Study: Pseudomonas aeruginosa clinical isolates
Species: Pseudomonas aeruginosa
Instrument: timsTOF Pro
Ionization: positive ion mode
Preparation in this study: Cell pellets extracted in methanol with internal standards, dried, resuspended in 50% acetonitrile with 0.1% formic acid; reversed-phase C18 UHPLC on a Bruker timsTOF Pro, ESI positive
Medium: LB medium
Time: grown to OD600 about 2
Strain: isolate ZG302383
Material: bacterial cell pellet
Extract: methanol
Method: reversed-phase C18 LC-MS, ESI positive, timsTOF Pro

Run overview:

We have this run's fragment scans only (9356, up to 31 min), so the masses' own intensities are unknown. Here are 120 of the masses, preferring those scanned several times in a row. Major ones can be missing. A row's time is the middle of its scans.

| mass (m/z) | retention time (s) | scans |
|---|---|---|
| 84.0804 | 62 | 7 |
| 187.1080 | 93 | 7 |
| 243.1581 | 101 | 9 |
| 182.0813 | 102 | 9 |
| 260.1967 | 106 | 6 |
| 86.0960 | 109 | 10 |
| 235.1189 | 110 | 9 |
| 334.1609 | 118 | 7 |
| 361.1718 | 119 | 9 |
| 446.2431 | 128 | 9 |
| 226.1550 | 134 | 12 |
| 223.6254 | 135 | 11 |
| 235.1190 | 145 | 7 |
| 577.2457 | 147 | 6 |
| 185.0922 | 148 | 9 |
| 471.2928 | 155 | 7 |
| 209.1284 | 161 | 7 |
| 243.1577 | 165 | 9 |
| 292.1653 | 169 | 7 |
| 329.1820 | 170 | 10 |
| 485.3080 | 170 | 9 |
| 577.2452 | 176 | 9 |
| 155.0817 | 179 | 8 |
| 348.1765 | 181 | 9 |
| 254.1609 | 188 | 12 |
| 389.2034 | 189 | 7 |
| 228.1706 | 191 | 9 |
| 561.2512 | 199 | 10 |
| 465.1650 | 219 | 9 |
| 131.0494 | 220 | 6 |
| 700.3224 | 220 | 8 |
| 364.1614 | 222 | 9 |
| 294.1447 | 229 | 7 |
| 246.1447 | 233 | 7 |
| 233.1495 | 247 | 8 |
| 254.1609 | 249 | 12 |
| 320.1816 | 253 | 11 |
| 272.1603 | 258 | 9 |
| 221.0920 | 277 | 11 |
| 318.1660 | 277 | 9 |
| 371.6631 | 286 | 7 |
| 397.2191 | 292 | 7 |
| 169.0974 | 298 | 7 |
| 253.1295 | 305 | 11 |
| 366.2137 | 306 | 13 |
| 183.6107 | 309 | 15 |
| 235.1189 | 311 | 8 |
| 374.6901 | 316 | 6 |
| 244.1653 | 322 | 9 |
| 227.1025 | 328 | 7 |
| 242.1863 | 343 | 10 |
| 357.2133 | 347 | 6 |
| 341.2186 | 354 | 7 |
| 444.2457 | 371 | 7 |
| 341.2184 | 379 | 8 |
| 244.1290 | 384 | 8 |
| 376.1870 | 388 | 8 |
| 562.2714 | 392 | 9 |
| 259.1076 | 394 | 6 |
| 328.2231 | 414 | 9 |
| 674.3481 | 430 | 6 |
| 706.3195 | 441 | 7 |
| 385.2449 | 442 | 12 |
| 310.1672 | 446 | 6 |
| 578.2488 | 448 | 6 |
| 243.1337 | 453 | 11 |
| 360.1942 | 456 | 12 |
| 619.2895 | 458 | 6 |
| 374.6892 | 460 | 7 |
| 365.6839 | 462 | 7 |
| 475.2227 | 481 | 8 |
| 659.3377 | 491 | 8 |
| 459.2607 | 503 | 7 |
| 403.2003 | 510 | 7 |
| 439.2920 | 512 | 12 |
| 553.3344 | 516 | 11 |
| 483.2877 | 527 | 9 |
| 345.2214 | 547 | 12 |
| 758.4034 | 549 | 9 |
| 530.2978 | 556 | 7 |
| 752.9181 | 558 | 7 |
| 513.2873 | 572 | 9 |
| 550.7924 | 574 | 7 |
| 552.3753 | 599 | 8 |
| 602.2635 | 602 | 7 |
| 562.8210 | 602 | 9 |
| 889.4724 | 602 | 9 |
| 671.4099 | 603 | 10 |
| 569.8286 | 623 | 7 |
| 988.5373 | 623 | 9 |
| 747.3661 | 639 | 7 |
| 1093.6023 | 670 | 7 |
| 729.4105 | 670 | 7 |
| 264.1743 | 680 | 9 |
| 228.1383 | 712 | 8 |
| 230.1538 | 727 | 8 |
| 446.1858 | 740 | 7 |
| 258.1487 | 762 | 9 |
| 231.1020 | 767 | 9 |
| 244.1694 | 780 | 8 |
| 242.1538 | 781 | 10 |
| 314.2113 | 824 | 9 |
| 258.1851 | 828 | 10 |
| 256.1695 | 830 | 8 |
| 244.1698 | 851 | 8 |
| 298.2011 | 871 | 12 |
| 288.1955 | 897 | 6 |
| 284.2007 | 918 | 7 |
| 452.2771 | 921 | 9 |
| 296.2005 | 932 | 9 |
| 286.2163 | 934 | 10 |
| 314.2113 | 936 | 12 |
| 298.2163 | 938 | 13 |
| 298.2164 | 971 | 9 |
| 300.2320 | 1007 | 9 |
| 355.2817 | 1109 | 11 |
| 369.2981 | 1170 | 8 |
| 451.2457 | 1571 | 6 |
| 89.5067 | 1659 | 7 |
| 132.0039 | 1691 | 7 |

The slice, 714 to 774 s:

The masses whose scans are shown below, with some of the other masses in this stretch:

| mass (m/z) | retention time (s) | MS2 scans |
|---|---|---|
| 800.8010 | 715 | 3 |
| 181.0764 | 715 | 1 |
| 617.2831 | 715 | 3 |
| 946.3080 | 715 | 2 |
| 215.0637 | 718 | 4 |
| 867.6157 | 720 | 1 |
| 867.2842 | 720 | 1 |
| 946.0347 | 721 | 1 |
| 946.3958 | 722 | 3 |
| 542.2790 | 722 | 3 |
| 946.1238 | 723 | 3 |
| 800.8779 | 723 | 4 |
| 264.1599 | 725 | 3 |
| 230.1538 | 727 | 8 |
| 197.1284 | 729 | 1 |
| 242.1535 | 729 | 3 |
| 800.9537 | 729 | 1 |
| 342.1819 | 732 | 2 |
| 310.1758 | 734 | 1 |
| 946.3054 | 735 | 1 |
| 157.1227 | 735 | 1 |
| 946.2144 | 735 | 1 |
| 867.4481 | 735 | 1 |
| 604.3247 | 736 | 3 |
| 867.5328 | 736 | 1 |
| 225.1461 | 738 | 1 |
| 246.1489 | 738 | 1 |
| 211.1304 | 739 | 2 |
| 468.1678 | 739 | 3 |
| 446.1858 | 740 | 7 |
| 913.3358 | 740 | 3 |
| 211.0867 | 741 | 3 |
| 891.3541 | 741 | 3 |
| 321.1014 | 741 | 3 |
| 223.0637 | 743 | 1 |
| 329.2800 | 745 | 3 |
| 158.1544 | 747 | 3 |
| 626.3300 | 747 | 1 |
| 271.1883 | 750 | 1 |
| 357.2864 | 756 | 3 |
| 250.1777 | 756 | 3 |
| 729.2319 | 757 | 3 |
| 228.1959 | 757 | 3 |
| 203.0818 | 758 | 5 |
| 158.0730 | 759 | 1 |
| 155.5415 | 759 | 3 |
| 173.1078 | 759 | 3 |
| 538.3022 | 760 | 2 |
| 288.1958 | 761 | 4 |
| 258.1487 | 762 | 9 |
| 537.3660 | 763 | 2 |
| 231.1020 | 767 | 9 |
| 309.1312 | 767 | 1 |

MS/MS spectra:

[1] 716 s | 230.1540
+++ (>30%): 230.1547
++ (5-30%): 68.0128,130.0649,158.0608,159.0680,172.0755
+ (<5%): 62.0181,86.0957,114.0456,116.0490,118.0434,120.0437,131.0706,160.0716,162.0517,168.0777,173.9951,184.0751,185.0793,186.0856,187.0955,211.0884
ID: Ion C15H20NO+, likely [M+H]+ of C15H19NO; structure open. This scan alone may not settle the call. Estimated probability 0.88.
Structure candidates for C15H19NO [M+H]+, most likely first: 2-hexyl-1H-quinolin-4-one, CCCCCCc1cc(=O)c2ccccc2[nH]1 (in silico) 10%; 2-(2,3-dimethylbutyl)quinoline-4-one, CC(C)C(C)Cc1cc(=O)c2ccccc2[nH]1 4%; not listed 86%
Peak assignments: m/z 230.1547 precursor; m/z 172.0755 C11H10NO+ (C4H10 lost); m/z 159.0680 C10H9NO+•; m/z 158.0608 C10H8NO+ (C5H12 lost); m/z 130.0649 C9H8N+ (C6H12O lost); m/z 120.0437 C7H6NO+ (C8H14 lost); m/z 116.0490 C8H6N+ (C7H14O lost); m/z 86.0957 C5H12N+ (C10H8O lost); m/z 68.0128 C3H2NO+ (C12H18 lost)

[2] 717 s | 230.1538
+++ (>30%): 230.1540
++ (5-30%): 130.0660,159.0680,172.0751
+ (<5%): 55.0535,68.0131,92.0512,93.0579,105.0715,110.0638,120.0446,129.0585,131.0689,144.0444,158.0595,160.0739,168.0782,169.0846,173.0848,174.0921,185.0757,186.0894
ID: Ion C15H20NO+, likely [M+H]+ of C15H19NO; structure open. This scan alone may not settle the call. Estimated probability 0.91.
Structure candidates for C15H19NO [M+H]+, most likely first: 2-hexyl-1H-quinolin-4-one, CCCCCCc1cc(=O)c2ccccc2[nH]1 (in silico) 10%; 2-(2,3-dimethylbutyl)quinoline-4-one, CC(C)C(C)Cc1cc(=O)c2ccccc2[nH]1 4%; not listed 86%
Peak assignments: m/z 230.1540 precursor; m/z 174.0921 C11H12NO+ (C4H8 lost); m/z 172.0751 C11H10NO+ (C4H10 lost); m/z 159.0680 C10H9NO+•; m/z 158.0595 C10H8NO+ (C5H12 lost); m/z 144.0444 C9H6NO+ (C6H14 lost); m/z 130.0660 C9H8N+ (C6H12O lost); m/z 120.0446 C7H6NO+ (C8H14 lost); m/z 68.0131 C3H2NO+ (C12H18 lost); m/z 55.0535 C4H7+ (C11H13NO lost)

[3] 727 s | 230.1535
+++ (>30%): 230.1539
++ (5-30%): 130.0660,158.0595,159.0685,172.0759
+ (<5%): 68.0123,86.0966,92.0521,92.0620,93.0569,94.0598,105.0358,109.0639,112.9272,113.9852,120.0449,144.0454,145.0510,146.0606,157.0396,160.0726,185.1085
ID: Ion C15H20NO+, likely [M+H]+ of C15H19NO; structure open. Estimated probability 0.96. Class: Quinolines and derivatives.
Structure candidates for C15H19NO [M+H]+, most likely first: 2-hexyl-1H-quinolin-4-one, CCCCCCc1cc(=O)c2ccccc2[nH]1 (in silico) 19%; 2-(2,3-dimethylbutyl)quinoline-4-one, CC(C)C(C)Cc1cc(=O)c2ccccc2[nH]1 5%; 2-(4-methylpentan-2-yl)-1H-quinolin-4-one, CC(C)CC(C)c1cc(=O)c2ccccc2[nH]1 4%; not listed 72%
Peak assignments: m/z 230.1539 precursor; m/z 172.0759 C11H10NO+ (C4H10 lost); m/z 159.0685 C10H9NO+•; m/z 158.0595 C10H8NO+ (C5H12 lost); m/z 146.0606 C9H8NO+ (C6H12 lost); m/z 144.0454 C9H6NO+ (C6H14 lost); m/z 130.0660 C9H8N+ (C6H12O lost); m/z 120.0449 C7H6NO+ (C8H14 lost); m/z 86.0966 C5H12N+ (C10H8O lost); m/z 68.0123 C3H2NO+ (C12H18 lost)

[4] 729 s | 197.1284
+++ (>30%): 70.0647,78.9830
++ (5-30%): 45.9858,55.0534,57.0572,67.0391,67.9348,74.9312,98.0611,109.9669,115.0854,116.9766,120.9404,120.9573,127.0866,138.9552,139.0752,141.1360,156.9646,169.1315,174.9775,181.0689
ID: Best ion formula, uncertain: C10H17N2O2+.

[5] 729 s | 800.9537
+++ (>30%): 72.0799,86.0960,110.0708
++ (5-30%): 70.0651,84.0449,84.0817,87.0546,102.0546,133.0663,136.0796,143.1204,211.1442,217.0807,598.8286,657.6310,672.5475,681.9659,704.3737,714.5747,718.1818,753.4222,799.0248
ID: Low-mass fragments fit 110.0708 C5H8N3+, 102.0546 C4H8NO2+, 86.0960 C5H12N+, 84.0449 C4H6NO+, 70.0651 C4H8N+.

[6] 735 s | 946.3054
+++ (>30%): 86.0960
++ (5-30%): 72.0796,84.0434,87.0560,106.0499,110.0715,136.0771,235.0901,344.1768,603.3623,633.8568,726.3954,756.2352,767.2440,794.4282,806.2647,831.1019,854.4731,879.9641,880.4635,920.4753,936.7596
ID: Low-mass fragments fit 110.0715 C5H8N3+, 106.0499 C3H8NO3+, 87.0560 C3H7N2O+, 86.0960 C5H12N+.

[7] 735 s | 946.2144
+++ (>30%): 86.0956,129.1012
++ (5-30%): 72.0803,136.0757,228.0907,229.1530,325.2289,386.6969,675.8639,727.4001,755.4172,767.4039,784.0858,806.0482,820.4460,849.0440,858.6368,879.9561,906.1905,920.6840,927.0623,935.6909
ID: Low-mass fragments fit 72.0803 C4H10N+.

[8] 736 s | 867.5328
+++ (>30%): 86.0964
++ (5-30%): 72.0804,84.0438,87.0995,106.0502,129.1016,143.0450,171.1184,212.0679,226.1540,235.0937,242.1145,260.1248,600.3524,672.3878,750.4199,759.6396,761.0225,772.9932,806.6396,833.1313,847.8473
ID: Low-mass fragments fit 143.0450 C5H7N2O3+, 106.0502 C3H8NO3+, 86.0964 C5H12N+, 72.0804 C4H10N+.

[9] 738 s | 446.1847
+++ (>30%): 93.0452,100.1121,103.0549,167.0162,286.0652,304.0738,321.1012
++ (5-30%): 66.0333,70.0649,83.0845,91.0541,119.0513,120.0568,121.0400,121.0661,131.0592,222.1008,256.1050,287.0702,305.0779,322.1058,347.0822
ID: Ion C21H28N5O4S+, likely [M+H]+ of C21H27N5O4S; structure open. Estimated probability 0.98.
Peak assignments: m/z 347.0822 C15H15N4O4S+ (C6H13N lost); m/z 321.1012 C14H17N4O3S+ (C7H11NO lost); m/z 286.0652 C14H12N3O2S+ (C7H16N2O2 lost); m/z 256.1050 C9H14N5O4+ (C12H14S lost); m/z 222.1008 C11H14N2O3+•; m/z 167.0162 C8H7O2S+; m/z 121.0400 C6H5N2O+; m/z 103.0549 C8H7+; m/z 100.1121 C6H14N+; m/z 93.0452 C5H5N2+; m/z 91.0541 C7H7+; m/z 70.0649 C4H8N+; m/z 66.0333 C4H4N+

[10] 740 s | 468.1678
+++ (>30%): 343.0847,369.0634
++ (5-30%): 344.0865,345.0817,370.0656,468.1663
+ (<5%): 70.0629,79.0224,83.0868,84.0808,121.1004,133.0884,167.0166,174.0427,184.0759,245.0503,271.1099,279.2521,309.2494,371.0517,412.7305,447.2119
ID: Comes out with scan 9, and the two masses fit one molecule, C21H27N5O4S, as [M+H]+ there and [M+Na]+ here. The ion is then C21H27N5NaO4S+.
Peak assignments: m/z 468.1663 precursor; m/z 369.0634 C15H14N4NaO4S+ (C6H13N lost); m/z 345.0817 C19H13N4OS+; m/z 343.0847 C14H16N4NaO3S+ (C7H11NO lost)

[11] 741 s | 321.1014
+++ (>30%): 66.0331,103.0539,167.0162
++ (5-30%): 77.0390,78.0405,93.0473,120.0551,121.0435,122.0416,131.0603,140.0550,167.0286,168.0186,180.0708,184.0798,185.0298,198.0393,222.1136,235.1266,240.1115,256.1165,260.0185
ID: Ion C14H17N4O3S+, likely [M+H]+ of C14H16N4O3S; structure open. Estimated probability 0.92.
Structure candidates for C14H16N4O3S [M+H]+, most likely first: Cc1cnc(C(=O)NCCc2ccc(S(N)(=O)=O)cc2)cn1 38%; Cc1cncc(C(=O)NCCc2ccc(S(N)(=O)=O)cc2)n1 3%; not listed 59%
Peak assignments: m/z 222.1136 C12H16NO3+ (C2HN3S lost); m/z 185.0298 C11H7NS+•; m/z 184.0798 C9H14NOS+ (C5H3N3O2 lost); m/z 167.0286 C7H7N2OS+ (C7H10N2O2 lost); m/z 167.0162 C8H7O2S+ (C6H10N4O lost); m/z 131.0603 C8H7N2+ (C6H10N2O3S lost); m/z 121.0435 C3H9N2OS+; m/z 120.0551 C6H6N3+; m/z 103.0539 C8H7+; m/z 93.0473 C2H9N2S+; m/z 77.0390 C6H5+; m/z 66.0331 C4H4N+

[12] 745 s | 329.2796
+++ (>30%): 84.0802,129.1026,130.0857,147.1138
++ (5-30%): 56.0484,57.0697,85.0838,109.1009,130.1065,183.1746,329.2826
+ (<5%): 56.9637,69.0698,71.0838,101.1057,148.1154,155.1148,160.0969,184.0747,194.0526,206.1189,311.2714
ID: Tentative: Lys-C12:0 (C18H36N2O3, [M+H]+), CCCCCCCCCCCC(=O)NC(CCCCN)C(=O)O, or a close isomer. Chain isomers are possible.
Peak assignments: m/z 329.2826 precursor; m/z 147.1138 C6H15N2O2+ (C12H22O lost); m/z 130.0857 C6H12NO2+ (C12H25NO lost); m/z 129.1026 C6H13N2O+; m/z 109.1009 C8H13+; m/z 84.0802 C5H10N+; m/z 69.0698 C5H9+; m/z 57.0697 C4H9+

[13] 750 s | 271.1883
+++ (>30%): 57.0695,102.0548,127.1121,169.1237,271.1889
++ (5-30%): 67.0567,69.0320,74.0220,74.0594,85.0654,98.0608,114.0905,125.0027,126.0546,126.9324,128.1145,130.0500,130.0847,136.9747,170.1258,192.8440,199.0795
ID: Low-mass fragments fit 57.0695 C4H9+.

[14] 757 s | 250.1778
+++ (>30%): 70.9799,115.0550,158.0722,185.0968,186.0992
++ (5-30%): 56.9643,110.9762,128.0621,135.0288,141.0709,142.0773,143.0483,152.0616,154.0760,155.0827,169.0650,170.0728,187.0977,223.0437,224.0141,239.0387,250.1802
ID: The ion is C13H25NNaO2+. Another ion of the same compound would help confirm this. Much of the strong signal is not assigned to this ion.

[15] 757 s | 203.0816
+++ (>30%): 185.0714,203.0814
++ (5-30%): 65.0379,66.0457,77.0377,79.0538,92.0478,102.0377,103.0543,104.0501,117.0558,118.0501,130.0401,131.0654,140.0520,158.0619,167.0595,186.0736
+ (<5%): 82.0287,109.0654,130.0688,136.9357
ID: [M+H]+ of C11H10N2O2; best candidate, uncertain: Vasicinone, O=c1c2ccccc2nc2n1CCC2O. Estimated probability 0.58.
Structure candidates for C11H10N2O2 [M+H]+, most likely first: Vasicinone, O=c1c2ccccc2nc2n1CCC2O 58%; not listed 42%
Peak assignments: m/z 203.0814 precursor; m/z 185.0714 C11H9N2O+ (H2O lost); m/z 109.0654 C7H9O+ (C4H2N2O lost); m/z 104.0501 C7H6N+ (C4H5NO2 lost); m/z 103.0543 C8H7+ (C3H4N2O2 lost); m/z 82.0287 C4H4NO+ (C7H7NO lost); m/z 79.0538 C6H7+ (C5H4N2O2 lost); m/z 65.0379 C5H5+ (C6H6N2O2 lost)

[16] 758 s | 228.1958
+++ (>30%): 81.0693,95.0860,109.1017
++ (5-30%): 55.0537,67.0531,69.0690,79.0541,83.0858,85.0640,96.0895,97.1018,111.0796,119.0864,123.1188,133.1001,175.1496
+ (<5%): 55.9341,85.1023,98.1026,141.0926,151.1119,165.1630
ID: The ion is C13H26NO2+. Estimated probability 1.00.
Peak assignments: m/z 151.1119 C10H15O+; m/z 119.0864 C9H11+; m/z 111.0796 C7H11O+ (C6H15NO lost); m/z 109.1017 C8H13+ (C5H13NO2 lost); m/z 97.1018 C7H13+ (C6H13NO2 lost); m/z 95.0860 C7H11+ (C6H15NO2 lost); m/z 85.0640 C5H9O+ (C8H17NO lost); m/z 83.0858 C6H11+ (C7H15NO2 lost); m/z 81.0693 C6H9+ (C7H17NO2 lost); m/z 79.0541 C6H7+; m/z 55.0537 C4H7+ (C9H19NO2 lost)

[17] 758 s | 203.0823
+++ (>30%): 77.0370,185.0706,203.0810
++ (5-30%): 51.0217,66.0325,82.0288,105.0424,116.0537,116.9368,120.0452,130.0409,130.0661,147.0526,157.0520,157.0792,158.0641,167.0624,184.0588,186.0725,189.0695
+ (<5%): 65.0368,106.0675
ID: [M+H]+ of C11H10N2O2; best candidate, uncertain: Vasicinone, O=c1c2ccccc2nc2n1CCC2O. This scan alone may not settle the call. Estimated probability 0.54.
Structure candidates for C11H10N2O2 [M+H]+, most likely first: Vasicinone, O=c1c2ccccc2nc2n1CCC2O 54%; not listed 46%
Peak assignments: m/z 203.0810 precursor; m/z 185.0706 C11H9N2O+ (H2O lost); m/z 130.0661 C9H8N+ (C2H3NO2 lost); m/z 120.0452 C7H6NO+ (C4H5NO lost); m/z 82.0288 C4H4NO+ (C7H7NO lost)

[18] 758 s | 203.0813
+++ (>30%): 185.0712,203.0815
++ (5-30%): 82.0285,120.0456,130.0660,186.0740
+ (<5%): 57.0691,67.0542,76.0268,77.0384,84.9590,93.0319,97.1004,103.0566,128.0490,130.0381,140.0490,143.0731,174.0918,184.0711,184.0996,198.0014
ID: [M+H]+ of C11H10N2O2; best candidate, uncertain: Vasicinone, O=c1c2ccccc2nc2n1CCC2O. Estimated probability 0.64. Class: Diazanaphthalenes.
Structure candidates for C11H10N2O2 [M+H]+, most likely first: Vasicinone, O=c1c2ccccc2nc2n1CCC2O 64%; not listed 36%
Peak assignments: m/z 203.0815 precursor; m/z 185.0712 C11H9N2O+ (H2O lost); m/z 130.0660 C9H8N+ (C2H3NO2 lost); m/z 120.0456 C7H6NO+ (C4H5NO lost); m/z 82.0285 C4H4NO+ (C7H7NO lost)

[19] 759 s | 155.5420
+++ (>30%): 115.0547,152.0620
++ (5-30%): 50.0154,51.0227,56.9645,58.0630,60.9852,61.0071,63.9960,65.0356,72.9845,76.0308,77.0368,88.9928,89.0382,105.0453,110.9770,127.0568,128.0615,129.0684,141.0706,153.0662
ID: No annotation.

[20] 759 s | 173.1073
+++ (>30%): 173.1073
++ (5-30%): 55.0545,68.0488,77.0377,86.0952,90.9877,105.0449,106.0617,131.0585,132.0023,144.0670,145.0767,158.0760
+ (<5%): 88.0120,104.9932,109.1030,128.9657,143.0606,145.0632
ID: Best ion formula, uncertain: C11H13N2+.

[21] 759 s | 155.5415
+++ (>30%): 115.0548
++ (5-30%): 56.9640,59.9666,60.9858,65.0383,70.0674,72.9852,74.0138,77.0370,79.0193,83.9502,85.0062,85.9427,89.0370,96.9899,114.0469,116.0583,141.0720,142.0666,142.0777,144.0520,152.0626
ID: No annotation.

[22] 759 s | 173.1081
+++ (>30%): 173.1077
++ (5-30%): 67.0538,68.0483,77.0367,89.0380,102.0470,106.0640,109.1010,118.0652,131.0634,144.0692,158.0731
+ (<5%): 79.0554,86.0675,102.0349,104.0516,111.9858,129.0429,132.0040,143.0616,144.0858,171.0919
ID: Best ion formula, uncertain: C11H13N2+. This scan alone may not settle the call.

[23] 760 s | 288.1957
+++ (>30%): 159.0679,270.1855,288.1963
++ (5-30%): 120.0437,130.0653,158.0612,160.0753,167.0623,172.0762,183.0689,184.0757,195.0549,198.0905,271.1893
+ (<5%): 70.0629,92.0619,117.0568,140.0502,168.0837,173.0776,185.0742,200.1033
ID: The ion is C18H26NO2+. This scan alone may not settle the call. Estimated probability 0.96.
Peak assignments: m/z 288.1963 precursor; m/z 270.1855 C18H24NO+ (H2O lost); m/z 172.0762 C11H10NO+ (C7H16O lost); m/z 160.0753 C10H10NO+ (C8H16O lost); m/z 159.0679 C10H9NO+•; m/z 158.0612 C10H8NO+ (C8H18O lost); m/z 140.0502 C10H6N+; m/z 130.0653 C9H8N+ (C9H18O2 lost); m/z 120.0437 C7H6NO+ (C11H20O lost)

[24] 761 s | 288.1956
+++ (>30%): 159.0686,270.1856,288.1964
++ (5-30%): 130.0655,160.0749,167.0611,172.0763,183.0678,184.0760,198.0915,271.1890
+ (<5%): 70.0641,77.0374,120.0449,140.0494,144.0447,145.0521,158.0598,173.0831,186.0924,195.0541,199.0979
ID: The ion is C18H26NO2+. Estimated probability 1.00.
Peak assignments: m/z 288.1964 precursor; m/z 270.1856 C18H24NO+ (H2O lost); m/z 172.0763 C11H10NO+ (C7H16O lost); m/z 159.0686 C10H9NO+•; m/z 158.0598 C10H8NO+ (C8H18O lost); m/z 130.0655 C9H8N+ (C9H18O2 lost)

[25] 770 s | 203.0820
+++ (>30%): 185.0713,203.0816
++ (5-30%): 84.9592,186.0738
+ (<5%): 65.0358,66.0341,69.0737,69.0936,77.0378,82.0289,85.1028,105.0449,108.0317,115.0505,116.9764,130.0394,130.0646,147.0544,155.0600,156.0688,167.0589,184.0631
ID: [M+H]+ of C11H10N2O2; best candidate, uncertain: Vasicinone, O=c1c2ccccc2nc2n1CCC2O. Estimated probability 0.65. Class: Diazanaphthalenes.
Structure candidates for C11H10N2O2 [M+H]+, most likely first: Vasicinone, O=c1c2ccccc2nc2n1CCC2O 65%; not listed 35%
Peak assignments: m/z 203.0816 precursor; m/z 185.0713 C11H9N2O+ (H2O lost)

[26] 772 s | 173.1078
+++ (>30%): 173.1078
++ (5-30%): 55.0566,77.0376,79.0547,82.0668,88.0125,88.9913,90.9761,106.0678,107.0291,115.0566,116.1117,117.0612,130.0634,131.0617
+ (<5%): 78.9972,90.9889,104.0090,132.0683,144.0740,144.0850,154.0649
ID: Best ion formula, uncertain: C11H13N2+. This scan alone may not settle the call.

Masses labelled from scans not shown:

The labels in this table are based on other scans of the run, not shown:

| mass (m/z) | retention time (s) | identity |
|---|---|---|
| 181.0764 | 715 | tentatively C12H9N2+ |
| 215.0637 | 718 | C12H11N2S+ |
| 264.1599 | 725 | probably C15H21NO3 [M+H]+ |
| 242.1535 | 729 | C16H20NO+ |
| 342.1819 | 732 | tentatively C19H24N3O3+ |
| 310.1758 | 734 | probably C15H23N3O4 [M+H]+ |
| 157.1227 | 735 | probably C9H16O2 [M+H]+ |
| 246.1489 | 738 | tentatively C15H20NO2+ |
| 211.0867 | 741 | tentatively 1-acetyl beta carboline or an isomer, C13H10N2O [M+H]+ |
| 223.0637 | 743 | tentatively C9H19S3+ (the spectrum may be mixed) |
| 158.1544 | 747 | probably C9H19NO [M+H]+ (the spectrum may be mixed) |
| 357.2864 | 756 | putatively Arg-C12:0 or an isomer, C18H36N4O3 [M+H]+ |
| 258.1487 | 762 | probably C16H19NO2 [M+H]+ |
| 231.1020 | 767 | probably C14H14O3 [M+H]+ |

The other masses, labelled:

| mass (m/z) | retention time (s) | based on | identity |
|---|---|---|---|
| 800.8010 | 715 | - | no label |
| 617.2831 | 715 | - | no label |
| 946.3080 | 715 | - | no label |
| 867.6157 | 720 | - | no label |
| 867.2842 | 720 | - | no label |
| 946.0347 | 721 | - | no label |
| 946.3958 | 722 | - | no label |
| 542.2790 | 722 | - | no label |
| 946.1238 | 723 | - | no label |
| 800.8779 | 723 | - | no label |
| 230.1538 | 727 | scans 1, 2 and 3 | probably C15H19NO [M+H]+ |
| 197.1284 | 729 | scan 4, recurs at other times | tentatively C10H17N2O2+ (perhaps background, or a peak's tail) |
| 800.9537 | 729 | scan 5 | no label |
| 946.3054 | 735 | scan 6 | no label |
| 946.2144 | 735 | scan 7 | no label |
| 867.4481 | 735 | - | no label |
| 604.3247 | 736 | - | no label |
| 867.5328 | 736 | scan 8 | no label |
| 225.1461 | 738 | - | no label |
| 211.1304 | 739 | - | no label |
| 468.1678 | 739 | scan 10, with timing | probably [M+Na]+ of the molecule that gives 446.1858 (C21H27N5O4S) |
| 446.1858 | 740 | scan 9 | probably C21H27N5O4S [M+H]+ |
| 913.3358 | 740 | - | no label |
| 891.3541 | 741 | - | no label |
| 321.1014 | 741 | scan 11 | probably C14H16N4O3S [M+H]+ |
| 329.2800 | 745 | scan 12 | tentatively Lys-C12:0 or an isomer, C18H36N2O3 [M+H]+ |
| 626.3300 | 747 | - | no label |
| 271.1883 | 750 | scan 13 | no label |
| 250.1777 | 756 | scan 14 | probably C13H25NNaO2+ (the spectrum may be mixed) |
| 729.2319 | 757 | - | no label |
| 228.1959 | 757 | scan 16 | C13H26NO2+ |
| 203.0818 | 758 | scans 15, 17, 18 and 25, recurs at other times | tentatively Vasicinone, C11H10N2O2 [M+H]+ (perhaps background, or a peak's tail) |
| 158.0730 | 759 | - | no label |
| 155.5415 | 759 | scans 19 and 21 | no label |
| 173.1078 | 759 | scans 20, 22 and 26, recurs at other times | tentatively C11H13N2+ (perhaps background, or a peak's tail) |
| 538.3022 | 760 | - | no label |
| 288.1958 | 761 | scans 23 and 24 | probably C18H26NO2+ |
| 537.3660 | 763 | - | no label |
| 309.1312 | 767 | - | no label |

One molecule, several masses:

- At 740 s, 2 masses probably come from one molecule, C21H27N5O4S: 446.1858 [M+H]+ and 468.1678 [M+Na]+.